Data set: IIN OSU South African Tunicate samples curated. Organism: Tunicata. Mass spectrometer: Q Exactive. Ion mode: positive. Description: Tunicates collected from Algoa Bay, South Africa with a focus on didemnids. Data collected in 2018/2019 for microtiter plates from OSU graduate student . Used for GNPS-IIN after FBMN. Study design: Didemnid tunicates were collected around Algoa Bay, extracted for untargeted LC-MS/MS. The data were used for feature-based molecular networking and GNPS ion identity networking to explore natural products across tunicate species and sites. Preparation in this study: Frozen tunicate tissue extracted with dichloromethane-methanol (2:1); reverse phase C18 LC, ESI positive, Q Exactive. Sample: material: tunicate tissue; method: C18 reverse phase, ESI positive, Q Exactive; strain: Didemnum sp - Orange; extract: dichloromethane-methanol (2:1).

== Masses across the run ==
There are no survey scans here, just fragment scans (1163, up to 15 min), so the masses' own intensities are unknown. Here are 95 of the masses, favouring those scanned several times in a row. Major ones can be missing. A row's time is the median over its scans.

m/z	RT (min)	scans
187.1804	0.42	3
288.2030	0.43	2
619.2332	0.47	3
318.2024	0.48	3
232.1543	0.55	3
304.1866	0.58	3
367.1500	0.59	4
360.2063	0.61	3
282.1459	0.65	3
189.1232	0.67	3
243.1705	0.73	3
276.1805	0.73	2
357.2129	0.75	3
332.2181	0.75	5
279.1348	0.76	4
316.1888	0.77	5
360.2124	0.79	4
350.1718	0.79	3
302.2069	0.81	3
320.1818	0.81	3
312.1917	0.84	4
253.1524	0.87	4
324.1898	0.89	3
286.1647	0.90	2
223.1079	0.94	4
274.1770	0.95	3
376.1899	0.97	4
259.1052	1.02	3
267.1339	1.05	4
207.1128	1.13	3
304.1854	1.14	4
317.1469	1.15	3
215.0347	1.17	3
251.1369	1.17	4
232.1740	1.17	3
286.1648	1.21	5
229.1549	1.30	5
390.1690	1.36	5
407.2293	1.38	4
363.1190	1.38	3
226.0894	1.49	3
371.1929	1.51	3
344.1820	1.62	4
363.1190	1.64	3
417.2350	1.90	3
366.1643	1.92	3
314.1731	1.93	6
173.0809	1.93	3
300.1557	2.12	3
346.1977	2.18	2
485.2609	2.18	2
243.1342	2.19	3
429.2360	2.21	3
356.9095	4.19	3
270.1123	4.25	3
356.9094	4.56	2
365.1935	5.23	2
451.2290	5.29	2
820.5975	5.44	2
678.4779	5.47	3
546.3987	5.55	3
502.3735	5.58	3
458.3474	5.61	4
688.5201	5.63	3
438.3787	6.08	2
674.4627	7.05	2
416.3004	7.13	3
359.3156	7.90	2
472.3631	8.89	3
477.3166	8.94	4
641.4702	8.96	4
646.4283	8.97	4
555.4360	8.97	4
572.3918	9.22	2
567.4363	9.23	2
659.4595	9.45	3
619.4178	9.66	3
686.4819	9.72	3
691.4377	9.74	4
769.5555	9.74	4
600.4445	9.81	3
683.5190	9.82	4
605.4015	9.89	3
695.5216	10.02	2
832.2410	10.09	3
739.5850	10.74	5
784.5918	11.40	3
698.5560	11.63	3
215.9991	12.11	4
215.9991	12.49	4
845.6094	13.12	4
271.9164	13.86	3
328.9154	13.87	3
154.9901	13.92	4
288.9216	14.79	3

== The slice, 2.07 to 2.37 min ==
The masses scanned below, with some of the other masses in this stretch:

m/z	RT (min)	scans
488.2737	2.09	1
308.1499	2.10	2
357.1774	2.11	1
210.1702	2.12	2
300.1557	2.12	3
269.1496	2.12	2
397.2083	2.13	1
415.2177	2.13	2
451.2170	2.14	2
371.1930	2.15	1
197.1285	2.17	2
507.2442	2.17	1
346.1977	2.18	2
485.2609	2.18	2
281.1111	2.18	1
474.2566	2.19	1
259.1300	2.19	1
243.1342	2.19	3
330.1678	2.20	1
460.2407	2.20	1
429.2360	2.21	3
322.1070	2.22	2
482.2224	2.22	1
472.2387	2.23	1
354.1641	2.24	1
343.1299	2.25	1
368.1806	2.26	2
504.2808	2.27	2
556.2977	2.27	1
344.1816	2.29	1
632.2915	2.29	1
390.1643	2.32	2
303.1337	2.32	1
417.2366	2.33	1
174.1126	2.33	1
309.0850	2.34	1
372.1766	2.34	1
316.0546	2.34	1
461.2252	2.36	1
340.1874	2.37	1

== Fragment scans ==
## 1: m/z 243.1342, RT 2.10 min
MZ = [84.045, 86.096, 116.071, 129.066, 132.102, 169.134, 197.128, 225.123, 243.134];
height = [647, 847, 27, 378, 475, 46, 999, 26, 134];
Ion formula C11H19N2O4+; adduct and structure open.
Assigned peaks:
- 243.134 C11H19N2O4+ precursor
- 197.128 C10H17N2O2+
- 169.134 C9H17N2O+
- 132.102 C6H14NO2+
- 129.066 C5H9N2O2+
- 86.096 C5H12N+
- 84.045 C4H6NO+

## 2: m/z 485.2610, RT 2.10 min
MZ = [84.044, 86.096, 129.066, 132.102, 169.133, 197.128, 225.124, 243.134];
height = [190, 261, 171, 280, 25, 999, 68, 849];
Best ion formula, uncertain: C22H37N4O8+.
Assigned peaks:
- 243.134 C11H19N2O4+
- 225.124 C11H17N2O3+
- 197.128 C10H17N2O2+
- 132.102 C6H14NO2+
- 129.066 C5H9N2O2+
- 86.096 C5H12N+
- 84.044 C4H6NO+

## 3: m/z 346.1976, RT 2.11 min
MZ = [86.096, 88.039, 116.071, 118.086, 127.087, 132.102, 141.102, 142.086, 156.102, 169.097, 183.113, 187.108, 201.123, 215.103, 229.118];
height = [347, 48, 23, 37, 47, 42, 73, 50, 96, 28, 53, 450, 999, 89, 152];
Tentatively Asp-Leu-Val, CC(C)CC(NC(=O)C(N)CC(=O)O)C(=O)NC(C(=O)O)C(C)C or a related isomer (C15H27N3O6, [M+H]+).
Candidates for C15H27N3O6 [M+H]+, with the chance of each:
- 0.08 Asp-Leu-Val, CC(C)CC(NC(=O)C(N)CC(=O)O)C(=O)NC(C(=O)O)C(C)C
- 0.07 Asp-Ile-Val, CCC(C)C(NC(=O)C(N)CC(=O)O)C(=O)NC(C(=O)O)C(C)C
- 0.85 not listed
Assigned peaks:
- 229.118 C10H17N2O4+
- 215.103 C9H15N2O4+
- 201.123 C9H17N2O3+
- 187.108 C8H15N2O3+
- 183.113 C9H15N2O2+
- 156.102 C8H14NO2+
- 142.086 C7H12NO2+
- 141.102 C7H13N2O+
- 132.102 C6H14NO2+
- 127.087 C6H11N2O+
- 88.039 C3H6NO2+
- 86.096 C5H12N+

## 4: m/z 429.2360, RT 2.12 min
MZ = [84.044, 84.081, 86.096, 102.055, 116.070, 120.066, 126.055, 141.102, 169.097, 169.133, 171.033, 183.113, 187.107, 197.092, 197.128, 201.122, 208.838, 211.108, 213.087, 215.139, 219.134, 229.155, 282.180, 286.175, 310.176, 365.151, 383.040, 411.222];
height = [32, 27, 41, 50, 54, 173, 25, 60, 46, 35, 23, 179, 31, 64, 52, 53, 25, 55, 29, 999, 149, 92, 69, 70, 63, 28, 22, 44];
Low-mass fragments fit 120.066 C4H10NO3+, 116.070 C5H10NO2+. Ranked ion formulas (unconfirmed): C19H33N4O7+, score 0.10. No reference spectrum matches.

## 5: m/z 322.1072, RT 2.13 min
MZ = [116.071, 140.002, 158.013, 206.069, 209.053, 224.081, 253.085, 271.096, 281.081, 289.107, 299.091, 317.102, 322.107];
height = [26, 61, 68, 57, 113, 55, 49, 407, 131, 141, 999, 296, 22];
Likely metal adduct ion.

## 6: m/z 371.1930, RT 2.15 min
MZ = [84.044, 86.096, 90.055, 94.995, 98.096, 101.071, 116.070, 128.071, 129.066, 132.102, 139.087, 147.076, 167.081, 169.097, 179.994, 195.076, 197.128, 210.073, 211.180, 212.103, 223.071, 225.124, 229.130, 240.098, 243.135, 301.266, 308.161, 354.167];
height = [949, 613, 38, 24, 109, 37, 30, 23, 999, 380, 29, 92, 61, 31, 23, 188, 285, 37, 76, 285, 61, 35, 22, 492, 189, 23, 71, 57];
C16H27N4O6+; most likely C16H26N4O6 as [M+H]+. No structure assigned.
Candidates for C16H26N4O6 [M+H]+, with the chance of each:
- 0.09 CC(C)CC(NC(=O)C(CCC(N)=O)NC(=O)C1CCC(=O)N1)C(=O)O (in silico)
- 0.03 CCC(C)C(NC(=O)C(CCC(N)=O)NC(=O)C1CCC(=O)N1)C(=O)O (in silico)
- 0.88 not listed
Assigned peaks:
- 354.167 C16H24N3O6+
- 308.161 C15H22N3O4+
- 243.135 C11H19N2O4+
- 240.098 C10H14N3O4+
- 223.071 C10H11N2O4+
- 212.103 C9H14N3O3+
- 211.180 C12H23N2O+
- 197.128 C10H17N2O2+
- 195.076 C9H11N2O3+
- 167.081 C8H11N2O2+
- 147.076 C5H11N2O3+
- 132.102 C6H14NO2+
- 129.066 C5H9N2O2+
- 98.096 C6H12N+
- 86.096 C5H12N+
- 84.044 C4H6NO+

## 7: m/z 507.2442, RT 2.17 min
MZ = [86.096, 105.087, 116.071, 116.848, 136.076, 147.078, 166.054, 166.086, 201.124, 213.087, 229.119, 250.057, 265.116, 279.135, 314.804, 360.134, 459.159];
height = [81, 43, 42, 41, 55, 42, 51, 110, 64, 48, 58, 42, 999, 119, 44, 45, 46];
C22H36N4NaO8+; most likely C11H18N2O4 as [2M+Na]+. No structure assigned. This ion alone may not settle the call.
Assigned peaks:
- 250.057 C8H12NO8+
- 213.087 C9H13N2O4+
- 166.086 C9H12NO2+
- 147.078 C8H12NaO+
- 136.076 C8H10NO+
- 116.071 C5H10NO2+
- 86.096 C5H12N+

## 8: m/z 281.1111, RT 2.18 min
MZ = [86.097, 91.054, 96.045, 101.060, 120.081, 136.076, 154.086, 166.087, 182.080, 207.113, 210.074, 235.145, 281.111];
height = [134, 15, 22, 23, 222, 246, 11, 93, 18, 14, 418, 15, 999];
C11H18N2NaO5+; most likely C11H18N2O5 as [M+Na]+. No structure assigned. This ion alone may not settle the call.
Assigned peaks:
- 281.111 C11H18N2NaO5+ precursor
- 210.074 C8H13NNaO4+
- 182.080 C7H13NNaO3+
- 166.087 C9H12NO2+
- 136.076 C8H10NO+
- 120.081 C8H10N+
- 101.060 C5H9O2+
- 96.045 C5H6NO+
- 86.097 C5H12N+

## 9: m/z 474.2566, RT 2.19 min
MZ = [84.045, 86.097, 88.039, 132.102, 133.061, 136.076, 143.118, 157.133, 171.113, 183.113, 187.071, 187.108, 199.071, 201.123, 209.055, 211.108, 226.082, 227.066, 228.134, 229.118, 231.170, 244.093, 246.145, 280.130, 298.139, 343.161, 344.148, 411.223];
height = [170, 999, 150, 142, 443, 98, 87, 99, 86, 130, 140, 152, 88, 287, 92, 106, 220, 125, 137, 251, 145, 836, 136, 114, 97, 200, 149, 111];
Best ion formula, uncertain: C20H36N5O8+.
Candidates for C20H35N5O8 [M+H]+, with the chance of each:
- 0.14 Gln-Asp-Val-Leu, CC(C)CC(NC(=O)C(NC(=O)C(CC(=O)O)NC(=O)C(N)CCC(N)=O)C(C)C)C(=O)O
- 0.86 not listed
Assigned peaks:
- 411.223 C19H31N4O6+
- 343.161 C14H23N4O6+
- 298.139 C13H20N3O5+
- 280.130 C13H18N3O4+
- 246.145 C10H20N3O4+
- 244.093 C9H14N3O5+
- 231.170 C11H23N2O3+
- 229.118 C10H17N2O4+
- 228.134 C10H18N3O3+
- 227.066 C9H11N2O5+
- 226.082 C9H12N3O4+
- 211.108 C10H15N2O3+
- 209.055 C9H9N2O4+
- 201.123 C9H17N2O3+
- 199.071 C8H11N2O4+
- 187.108 C8H15N2O3+
- 187.071 C7H11N2O4+
- 183.113 C9H15N2O2+
- 171.113 C8H15N2O2+
- 157.133 C8H17N2O+
- 143.118 C7H15N2O+
- 136.076 C8H10NO+
- 133.061 C4H9N2O3+
- 132.102 C6H14NO2+
- 88.039 C3H6NO2+
- 86.097 C5H12N+
- 84.045 C4H6NO+

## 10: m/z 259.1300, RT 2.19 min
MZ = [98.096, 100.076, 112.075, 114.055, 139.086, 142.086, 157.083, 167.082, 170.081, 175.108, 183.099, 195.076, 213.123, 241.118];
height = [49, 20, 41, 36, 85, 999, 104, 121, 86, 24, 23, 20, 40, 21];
Elutes with scan 8, and together they fit one molecule, C11H18N2O5, as [M+Na]+ there and [M+H]+ here. That would make the ion C11H19N2O5+.
Candidates for C11H18N2O5 [M+H]+, with the chance of each:
- 0.11 CCOC(=O)N1CCCC1C(=O)NC(C)C(=O)O (in silico)
- 0.89 not listed
Assigned peaks:
- 170.081 C8H12NO3+
- 167.082 C8H11N2O2+
- 142.086 C7H12NO2+
- 139.086 C7H11N2O+
- 112.075 C6H10NO+
- 98.096 C6H12N+

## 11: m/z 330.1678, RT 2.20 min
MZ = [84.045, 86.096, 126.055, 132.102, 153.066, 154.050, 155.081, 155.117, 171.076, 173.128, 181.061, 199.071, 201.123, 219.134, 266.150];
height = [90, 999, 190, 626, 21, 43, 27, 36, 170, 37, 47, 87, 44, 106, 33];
Best ion formula, uncertain: C14H24N3O6+. This spectrum alone may not be enough to confirm it.
Candidates for C14H23N3O6 [M+H]+, with the chance of each:
- 0.41 Asp-Val-Pro, CC(C)C(NC(=O)C(N)CC(=O)O)C(=O)N1CCCC1C(=O)O
- 0.59 not listed
Assigned peaks:
- 219.134 C9H19N2O4+
- 201.123 C9H17N2O3+
- 199.071 C8H11N2O4+
- 181.061 C8H9N2O3+
- 171.076 C7H11N2O3+
- 154.050 C7H8NO3+
- 132.102 C6H14NO2+
- 126.055 C6H8NO2+
- 86.096 C5H12N+
- 84.045 C4H6NO+

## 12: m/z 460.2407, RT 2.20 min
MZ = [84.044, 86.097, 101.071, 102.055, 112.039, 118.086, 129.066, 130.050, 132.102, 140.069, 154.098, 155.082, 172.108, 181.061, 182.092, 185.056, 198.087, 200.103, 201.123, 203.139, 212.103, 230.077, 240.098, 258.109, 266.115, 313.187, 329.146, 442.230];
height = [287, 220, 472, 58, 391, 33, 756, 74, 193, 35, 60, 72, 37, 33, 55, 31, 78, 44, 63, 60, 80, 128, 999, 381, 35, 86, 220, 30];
Best ion formula, uncertain: C19H34N5O8+.
Assigned peaks:
- 329.146 C13H21N4O6+
- 258.109 C10H16N3O5+
- 240.098 C10H14N3O4+
- 230.077 C8H12N3O5+
- 212.103 C9H14N3O3+
- 203.139 C9H19N2O3+
- 201.123 C9H17N2O3+
- 200.103 C8H14N3O3+
- 198.087 C8H12N3O3+
- 182.092 C8H12N3O2+
- 155.082 C7H11N2O2+
- 154.098 C7H12N3O+
- 132.102 C6H14NO2+
- 130.050 C5H8NO3+
- 129.066 C5H9N2O2+
- 112.039 C5H6NO2+
- 102.055 C4H8NO2+
- 101.071 C4H9N2O+
- 86.097 C5H12N+
- 84.044 C4H6NO+

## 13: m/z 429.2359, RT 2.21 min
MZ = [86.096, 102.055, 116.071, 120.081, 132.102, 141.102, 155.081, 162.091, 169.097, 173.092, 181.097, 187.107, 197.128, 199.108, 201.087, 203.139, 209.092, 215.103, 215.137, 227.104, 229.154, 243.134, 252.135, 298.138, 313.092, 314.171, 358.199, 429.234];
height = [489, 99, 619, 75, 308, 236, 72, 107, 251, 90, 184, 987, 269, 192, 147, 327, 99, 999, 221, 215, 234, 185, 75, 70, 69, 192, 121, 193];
Low-mass fragments fit 120.081 C8H10N+, 116.071 C5H10NO2+, 102.055 C4H8NO2+, 86.096 C5H12N+. Possible markers: 86.096 (leucine or isoleucine immonium). Formula: undetermined. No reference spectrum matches.

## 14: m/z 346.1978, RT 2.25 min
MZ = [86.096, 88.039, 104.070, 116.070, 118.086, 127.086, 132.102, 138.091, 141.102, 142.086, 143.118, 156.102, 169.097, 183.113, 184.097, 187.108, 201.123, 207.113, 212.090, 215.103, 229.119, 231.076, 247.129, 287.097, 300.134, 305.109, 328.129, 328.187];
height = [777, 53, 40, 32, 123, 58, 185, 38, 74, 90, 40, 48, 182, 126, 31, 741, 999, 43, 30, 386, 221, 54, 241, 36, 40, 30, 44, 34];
C15H28N3O6+; most likely C15H27N3O6 as [M+H]+. No structure assigned. Likely class: Polypeptides.
Candidates for C15H27N3O6 [M+H]+, with the chance of each:
- 0.06 Val-Asp-Ile, CCC(C)C(NC(=O)C(CC(=O)O)NC(=O)C(N)C(C)C)C(=O)O
- 0.04 Asp-Val-Ile, CCC(C)C(NC(=O)C(NC(=O)C(N)CC(=O)O)C(C)C)C(=O)O
- 0.04 Leu-Asp-Val, CC(C)CC(N)C(=O)NC(CC(=O)O)C(=O)NC(C(=O)O)C(C)C
- 0.03 Val-Asp-Leu, CC(C)CC(NC(=O)C(CC(=O)O)NC(=O)C(N)C(C)C)C(=O)O
- 0.03 Asp-Val-Leu, CC(C)CC(NC(=O)C(NC(=O)C(N)CC(=O)O)C(C)C)C(=O)O
- 0.80 not listed
Assigned peaks:
- 247.129 C10H19N2O5+
- 229.119 C10H17N2O4+
- 215.103 C9H15N2O4+
- 201.123 C9H17N2O3+
- 187.108 C8H15N2O3+
- 183.113 C9H15N2O2+
- 169.097 C8H13N2O2+
- 156.102 C8H14NO2+
- 143.118 C7H15N2O+
- 142.086 C7H12NO2+
- 141.102 C7H13N2O+
- 132.102 C6H14NO2+
- 127.086 C6H11N2O+
- 118.086 C5H12NO2+
- 104.070 C4H10NO2+
- 88.039 C3H6NO2+
- 86.096 C5H12N+

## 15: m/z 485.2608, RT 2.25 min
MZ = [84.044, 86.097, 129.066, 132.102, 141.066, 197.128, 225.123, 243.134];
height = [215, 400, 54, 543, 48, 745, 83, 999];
Comes out with scan 7, and the two masses fit one molecule, C11H18N2O4, as [2M+Na]+ there and [2M+H]+ here. That would make the ion C22H37N4O8+.
Assigned peaks:
- 243.134 C11H19N2O4+
- 225.123 C11H17N2O3+
- 197.128 C10H17N2O2+
- 141.066 C6H9N2O2+
- 132.102 C6H14NO2+
- 129.066 C5H9N2O2+
- 86.097 C5H12N+
- 84.044 C4H6NO+

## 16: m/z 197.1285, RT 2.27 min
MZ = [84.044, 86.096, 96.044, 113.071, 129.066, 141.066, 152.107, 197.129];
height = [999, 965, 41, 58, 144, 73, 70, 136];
Ion formula C10H17N2O2+; adduct and structure open.
Assigned peaks:
- 197.129 C10H17N2O2+ precursor
- 152.107 C9H14NO+
- 141.066 C6H9N2O2+
- 129.066 C5H9N2O2+
- 113.071 C5H9N2O+
- 96.044 C5H6NO+
- 86.096 C5H12N+
- 84.044 C4H6NO+

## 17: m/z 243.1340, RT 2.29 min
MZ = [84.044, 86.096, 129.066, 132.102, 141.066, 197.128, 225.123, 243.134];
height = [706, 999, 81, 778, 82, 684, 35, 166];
Appears at about the same time as scan 7, and the two masses fit one molecule, C11H18N2O4, as [2M+Na]+ there and [M+H]+ here. So this ion is probably C11H19N2O4+.
Assigned peaks:
- 243.134 C11H19N2O4+ precursor
- 197.128 C10H17N2O2+
- 141.066 C6H9N2O2+
- 132.102 C6H14NO2+
- 129.066 C5H9N2O2+
- 86.096 C5H12N+
- 84.044 C4H6NO+

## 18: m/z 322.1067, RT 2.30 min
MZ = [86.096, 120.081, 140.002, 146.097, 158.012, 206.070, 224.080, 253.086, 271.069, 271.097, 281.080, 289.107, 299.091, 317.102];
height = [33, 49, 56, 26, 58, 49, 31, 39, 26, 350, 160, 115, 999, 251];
Likely metal adduct ion.

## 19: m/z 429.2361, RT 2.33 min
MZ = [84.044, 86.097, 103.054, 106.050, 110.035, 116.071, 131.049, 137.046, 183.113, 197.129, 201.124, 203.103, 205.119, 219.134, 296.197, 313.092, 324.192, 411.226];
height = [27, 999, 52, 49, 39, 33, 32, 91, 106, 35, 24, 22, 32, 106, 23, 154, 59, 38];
Low-mass fragments fit 103.054 C8H7+, 86.097 C5H12N+. Possible markers: 86.097 (leucine or isoleucine immonium). Formula: undetermined. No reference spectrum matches.

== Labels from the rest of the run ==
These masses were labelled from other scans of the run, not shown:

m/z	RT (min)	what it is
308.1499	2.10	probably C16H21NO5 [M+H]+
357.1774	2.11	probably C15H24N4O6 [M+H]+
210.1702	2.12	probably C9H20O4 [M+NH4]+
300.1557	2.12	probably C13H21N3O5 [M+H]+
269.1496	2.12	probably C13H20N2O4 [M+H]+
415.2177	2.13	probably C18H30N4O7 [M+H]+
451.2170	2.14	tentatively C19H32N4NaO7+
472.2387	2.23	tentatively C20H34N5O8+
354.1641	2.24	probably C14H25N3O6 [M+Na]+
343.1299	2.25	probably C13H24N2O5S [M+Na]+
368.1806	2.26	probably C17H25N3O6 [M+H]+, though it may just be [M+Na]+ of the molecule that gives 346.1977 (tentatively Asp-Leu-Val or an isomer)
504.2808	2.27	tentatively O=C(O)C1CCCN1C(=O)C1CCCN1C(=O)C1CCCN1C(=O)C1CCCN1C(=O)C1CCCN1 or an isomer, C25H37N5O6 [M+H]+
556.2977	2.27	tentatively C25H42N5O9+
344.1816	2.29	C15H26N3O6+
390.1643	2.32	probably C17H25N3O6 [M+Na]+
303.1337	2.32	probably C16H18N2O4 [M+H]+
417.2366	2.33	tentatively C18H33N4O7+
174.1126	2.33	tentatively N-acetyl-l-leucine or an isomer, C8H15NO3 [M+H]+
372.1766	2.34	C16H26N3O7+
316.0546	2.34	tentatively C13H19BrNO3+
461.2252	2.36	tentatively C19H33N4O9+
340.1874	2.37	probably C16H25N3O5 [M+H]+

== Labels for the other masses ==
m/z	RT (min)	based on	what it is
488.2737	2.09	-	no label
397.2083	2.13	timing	probably [M+H-H2O]+ of the molecule that gives 415.2177 (C18H30N4O7)
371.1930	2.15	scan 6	probably C16H26N4O6 [M+H]+
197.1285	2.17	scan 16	C10H17N2O2+
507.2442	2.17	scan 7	probably C11H18N2O4 [2M+Na]+
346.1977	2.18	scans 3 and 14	tentatively Asp-Leu-Val or an isomer, C15H27N3O6 [M+H]+
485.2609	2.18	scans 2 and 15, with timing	probably [2M+H]+ of the molecule that gives 507.2442 (C11H18N2O4)
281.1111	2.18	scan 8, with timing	probably [M+Na]+ of the molecule that gives 259.1300 (C11H18N2O5)
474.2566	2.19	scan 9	tentatively C20H36N5O8+
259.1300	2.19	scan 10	probably C11H18N2O5 [M+H]+
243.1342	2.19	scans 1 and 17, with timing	probably [M+H]+ of the molecule that gives 507.2442 (C11H18N2O4)
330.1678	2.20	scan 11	tentatively C14H24N3O6+
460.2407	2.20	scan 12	tentatively C19H34N5O8+
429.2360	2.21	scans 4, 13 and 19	no label
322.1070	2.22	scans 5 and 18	probably a metal adduct ion
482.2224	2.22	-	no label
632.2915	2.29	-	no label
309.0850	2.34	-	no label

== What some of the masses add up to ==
- At 2.13 min, 2 masses probably come from one molecule, C18H30N4O7: 415.2177 [M+H]+ and 397.2083 [M+H-H2O]+.
- At 2.17 min, 3 masses probably come from one molecule, C11H18N2O4: 507.2442 [2M+Na]+, 243.1342 [M+H]+ and 485.2609 [2M+H]+.
- At 2.19 min, 2 masses probably come from one molecule, C11H18N2O5: 259.1300 [M+H]+ and 281.1111 [M+Na]+.